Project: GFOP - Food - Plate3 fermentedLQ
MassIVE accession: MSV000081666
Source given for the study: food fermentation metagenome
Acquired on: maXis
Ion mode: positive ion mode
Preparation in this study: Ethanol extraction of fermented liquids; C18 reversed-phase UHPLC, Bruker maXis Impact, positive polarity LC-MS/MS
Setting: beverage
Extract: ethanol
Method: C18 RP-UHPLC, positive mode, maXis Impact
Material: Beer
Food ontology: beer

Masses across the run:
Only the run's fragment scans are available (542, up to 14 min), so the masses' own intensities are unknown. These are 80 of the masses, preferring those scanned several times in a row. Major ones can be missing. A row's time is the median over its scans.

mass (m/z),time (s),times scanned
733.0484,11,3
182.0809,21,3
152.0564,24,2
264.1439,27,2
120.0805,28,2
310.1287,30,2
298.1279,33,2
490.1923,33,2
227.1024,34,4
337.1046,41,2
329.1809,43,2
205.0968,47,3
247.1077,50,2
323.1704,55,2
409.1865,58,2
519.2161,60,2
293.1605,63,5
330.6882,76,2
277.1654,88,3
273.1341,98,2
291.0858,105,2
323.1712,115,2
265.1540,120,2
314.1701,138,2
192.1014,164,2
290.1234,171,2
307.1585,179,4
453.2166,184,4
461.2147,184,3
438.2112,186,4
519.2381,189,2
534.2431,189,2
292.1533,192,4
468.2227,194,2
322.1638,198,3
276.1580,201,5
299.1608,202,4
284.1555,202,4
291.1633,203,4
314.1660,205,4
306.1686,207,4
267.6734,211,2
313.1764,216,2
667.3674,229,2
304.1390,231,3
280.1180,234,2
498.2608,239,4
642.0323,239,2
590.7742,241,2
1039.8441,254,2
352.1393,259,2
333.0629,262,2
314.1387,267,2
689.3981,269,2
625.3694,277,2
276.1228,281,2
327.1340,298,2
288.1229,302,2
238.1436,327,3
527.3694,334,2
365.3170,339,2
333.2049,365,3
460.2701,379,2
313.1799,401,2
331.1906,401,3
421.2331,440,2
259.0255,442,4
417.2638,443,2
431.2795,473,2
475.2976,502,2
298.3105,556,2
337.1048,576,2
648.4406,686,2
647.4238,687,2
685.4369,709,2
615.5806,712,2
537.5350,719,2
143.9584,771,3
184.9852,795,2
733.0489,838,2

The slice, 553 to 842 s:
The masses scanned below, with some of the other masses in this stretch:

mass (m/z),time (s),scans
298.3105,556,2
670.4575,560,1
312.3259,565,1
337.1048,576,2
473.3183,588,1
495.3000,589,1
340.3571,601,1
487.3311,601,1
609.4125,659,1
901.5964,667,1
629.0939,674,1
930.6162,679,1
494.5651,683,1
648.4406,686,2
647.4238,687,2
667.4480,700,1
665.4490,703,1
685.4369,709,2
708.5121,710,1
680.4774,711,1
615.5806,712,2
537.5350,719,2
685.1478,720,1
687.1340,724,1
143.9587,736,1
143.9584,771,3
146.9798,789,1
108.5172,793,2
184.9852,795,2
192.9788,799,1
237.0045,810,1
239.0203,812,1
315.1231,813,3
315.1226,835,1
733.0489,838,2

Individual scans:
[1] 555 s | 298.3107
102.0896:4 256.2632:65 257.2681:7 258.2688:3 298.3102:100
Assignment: Likely formula C19H39NO ([M+H]+, ion C19H40NO+). Confidence 0.88.

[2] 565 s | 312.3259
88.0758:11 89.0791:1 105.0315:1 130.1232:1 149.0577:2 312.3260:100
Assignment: Likely formula C20H41NO ([M+H]+, ion C20H42NO+). Confidence 0.91.
Possible structures for C20H41NO [M+H]+ (probability):
N-hexadecylbutanamide, CCCCCCCCCCCCCCCCNC(=O)CCC (0.06)
4-hexadecylmorpholine, CCCCCCCCCCCCCCCCN1CCOCC1 (0.04)
N-hexadecyl-2-methylpropanamide, CCCCCCCCCCCCCCCCNC(=O)C(C)C (0.04)
none of these (0.86)

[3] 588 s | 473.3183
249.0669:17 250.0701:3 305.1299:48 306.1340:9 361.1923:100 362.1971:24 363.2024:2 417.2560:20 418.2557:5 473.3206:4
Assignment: Likely formula C29H45O3P ([M+H]+, ion C29H46O3P+). Confidence 0.94.
Possible structures for C29H45O3P [M+H]+ (probability):
CC(C)(C)c1ccc(OP(C)(=O)Oc2ccc(C(C)(C)C)cc2C(C)(C)C)c(C(C)(C)C)c1 (0.25)
bis(2,4-ditert-butylphenyl) methyl phosphite, COP(Oc1ccc(C(C)(C)C)cc1C(C)(C)C)Oc1ccc(C(C)(C)C)cc1C(C)(C)C (0.14)
Cc1cc(C(C)(C)C)c(OP(O)Oc2ccc(C(C)(C)C)cc2C(C)(C)C)c(C(C)(C)C)c1 (0.11)
none of these (0.50)

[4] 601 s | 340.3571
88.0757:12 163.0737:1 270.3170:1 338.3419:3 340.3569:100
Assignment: Likely formula C22H45NO ([M+H]+, ion C22H46NO+). Confidence 0.98.
Possible structures for C22H45NO [M+H]+ (probability):
N-octadecylbutanamide, CCCCCCCCCCCCCCCCCCNC(=O)CCC (0.11)
4-octadecylmorpholine, CCCCCCCCCCCCCCCCCCN1CCOCC1 (0.06)
2-methyl-N-octadecylpropanamide, CCCCCCCCCCCCCCCCCCNC(=O)C(C)C (0.03)
none of these (0.80)

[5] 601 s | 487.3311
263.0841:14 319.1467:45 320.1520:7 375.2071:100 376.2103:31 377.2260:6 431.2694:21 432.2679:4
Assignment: Tentative composition C30H48O3P+. A better scan would help confirm this. Confidence 0.68.
Possible structures for C30H47O3P [M+H]+ (probability):
CCP(=O)(Oc1ccc(C(C)(C)C)cc1C(C)(C)C)Oc1ccc(C(C)(C)C)cc1C(C)(C)C (in silico) (0.08)
bis(2,4-ditert-butylphenyl) ethyl phosphite, CCOP(Oc1ccc(C(C)(C)C)cc1C(C)(C)C)Oc1ccc(C(C)(C)C)cc1C(C)(C)C (0.04)
none of these (0.88)

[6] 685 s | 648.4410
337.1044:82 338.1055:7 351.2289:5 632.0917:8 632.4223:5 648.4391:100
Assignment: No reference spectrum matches. Ranked ion formulas (unconfirmed): C35H63NNaO8+, score 0.09.

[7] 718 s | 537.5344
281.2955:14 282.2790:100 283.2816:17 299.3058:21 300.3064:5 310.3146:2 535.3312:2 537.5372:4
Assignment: [M+H]+ of C34H68N2O2; a weak lead is N-[2-(hexadecanoylamino)ethyl]hexadecanamide, CCCCCCCCCCCCCCCC(=O)NCCNC(=O)CCCCCCCCCCCCCCC or something close to it. Confidence 0.68. Class: Fatty Acyls.

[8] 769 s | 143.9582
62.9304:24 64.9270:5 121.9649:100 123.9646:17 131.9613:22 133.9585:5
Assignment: Reads as inorganic or metal-containing ion. Confidence 0.80.

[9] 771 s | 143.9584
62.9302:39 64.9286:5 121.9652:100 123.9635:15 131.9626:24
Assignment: Reads as inorganic or metal-containing ion. Confidence 0.80.

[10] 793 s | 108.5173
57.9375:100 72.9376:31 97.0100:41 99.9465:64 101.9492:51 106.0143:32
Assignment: Reads as inorganic or metal-containing ion. A better scan would help confirm this. Confidence 0.78.

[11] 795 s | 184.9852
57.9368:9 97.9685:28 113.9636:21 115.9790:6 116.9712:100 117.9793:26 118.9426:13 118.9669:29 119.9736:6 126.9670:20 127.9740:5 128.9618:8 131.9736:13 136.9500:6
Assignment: Reads as inorganic or metal-containing ion. Confidence 0.80.

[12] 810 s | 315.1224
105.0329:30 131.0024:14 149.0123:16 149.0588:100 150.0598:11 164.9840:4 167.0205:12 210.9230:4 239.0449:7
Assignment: [M+H]+ of C18H18O5: Diethylene glycol dibenzoate, O=C(OCCOCCOC(=O)c1ccccc1)c1ccccc1, or an isomer much like it. Confidence 0.94.
Possible structures for C18H18O5 [M+H]+ (probability):
Diethylene glycol dibenzoate, O=C(OCCOCCOC(=O)c1ccccc1)c1ccccc1 (0.41)
none of these (0.59)

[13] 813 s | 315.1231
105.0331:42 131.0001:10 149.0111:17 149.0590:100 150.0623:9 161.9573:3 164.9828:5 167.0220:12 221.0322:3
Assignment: [M+H]+ of C18H18O5: Diethylene glycol dibenzoate, O=C(OCCOCCOC(=O)c1ccccc1)c1ccccc1, or an isomer much like it. Confidence 0.94.
Possible structures for C18H18O5 [M+H]+ (probability):
Diethylene glycol dibenzoate, O=C(OCCOCCOC(=O)c1ccccc1)c1ccccc1 (0.41)
none of these (0.59)

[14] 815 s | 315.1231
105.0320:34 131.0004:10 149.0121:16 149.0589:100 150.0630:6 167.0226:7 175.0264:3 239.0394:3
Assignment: [M+H]+ of C18H18O5: Diethylene glycol dibenzoate, O=C(OCCOCCOC(=O)c1ccccc1)c1ccccc1, or an isomer much like it. Confidence 0.94.
Possible structures for C18H18O5 [M+H]+ (probability):
Diethylene glycol dibenzoate, O=C(OCCOCCOC(=O)c1ccccc1)c1ccccc1 (0.41)
none of these (0.59)

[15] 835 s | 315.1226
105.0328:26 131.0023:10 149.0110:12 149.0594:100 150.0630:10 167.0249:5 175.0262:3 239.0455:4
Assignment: [M+H]+ of C18H18O5: Diethylene glycol dibenzoate, O=C(OCCOCCOC(=O)c1ccccc1)c1ccccc1, or an isomer much like it. Confidence 0.94.
Possible structures for C18H18O5 [M+H]+ (probability):
Diethylene glycol dibenzoate, O=C(OCCOCCOC(=O)c1ccccc1)c1ccccc1 (0.41)
none of these (0.59)

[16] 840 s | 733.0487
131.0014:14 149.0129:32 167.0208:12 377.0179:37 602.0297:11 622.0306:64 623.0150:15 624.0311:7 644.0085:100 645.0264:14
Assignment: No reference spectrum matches. Ranked ion formulas (unconfirmed): C17H27N4O24P2+, score 0.20.

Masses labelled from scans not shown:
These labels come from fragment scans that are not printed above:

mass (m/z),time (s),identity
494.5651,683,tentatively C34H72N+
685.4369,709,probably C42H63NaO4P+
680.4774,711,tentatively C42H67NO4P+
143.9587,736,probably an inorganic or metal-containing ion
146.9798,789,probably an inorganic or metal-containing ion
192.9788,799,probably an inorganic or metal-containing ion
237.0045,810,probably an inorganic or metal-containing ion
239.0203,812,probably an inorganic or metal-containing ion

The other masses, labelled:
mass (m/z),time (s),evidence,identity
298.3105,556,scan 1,probably C19H39NO [M+H]+
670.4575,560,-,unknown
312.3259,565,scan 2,probably C20H41NO [M+H]+
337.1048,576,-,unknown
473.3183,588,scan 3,probably C29H45O3P [M+H]+
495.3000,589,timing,probably [M+Na]+ of the molecule that gives 473.3183 (C29H45O3P)
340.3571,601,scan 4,probably C22H45NO [M+H]+
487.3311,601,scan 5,tentatively C30H48O3P+
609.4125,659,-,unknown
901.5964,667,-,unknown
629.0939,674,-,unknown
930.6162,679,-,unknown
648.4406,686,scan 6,unknown
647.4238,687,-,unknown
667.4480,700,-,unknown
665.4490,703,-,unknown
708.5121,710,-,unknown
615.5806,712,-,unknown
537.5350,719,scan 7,"tentatively N-[2-(hexadecanoylamino)ethyl]hexadecanamide or an isomer, C34H68N2O2 [M+H]+, usually a lab contaminant"
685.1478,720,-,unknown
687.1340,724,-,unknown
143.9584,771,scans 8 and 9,probably an inorganic or metal-containing ion
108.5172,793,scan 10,probably an inorganic or metal-containing ion
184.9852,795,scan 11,probably an inorganic or metal-containing ion
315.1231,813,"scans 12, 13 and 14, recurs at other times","Diethylene glycol dibenzoate or an isomer, C18H18O5 [M+H]+, usually a lab contaminant (perhaps background, or a peak's tail)"
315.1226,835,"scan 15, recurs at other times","Diethylene glycol dibenzoate or an isomer, C18H18O5 [M+H]+, usually a lab contaminant (perhaps background, or a peak's tail)"
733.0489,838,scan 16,unknown

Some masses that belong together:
- At 588 s, 2 masses probably come from one molecule, C29H45O3P: 473.3183 [M+H]+ and 495.3000 [M+Na]+.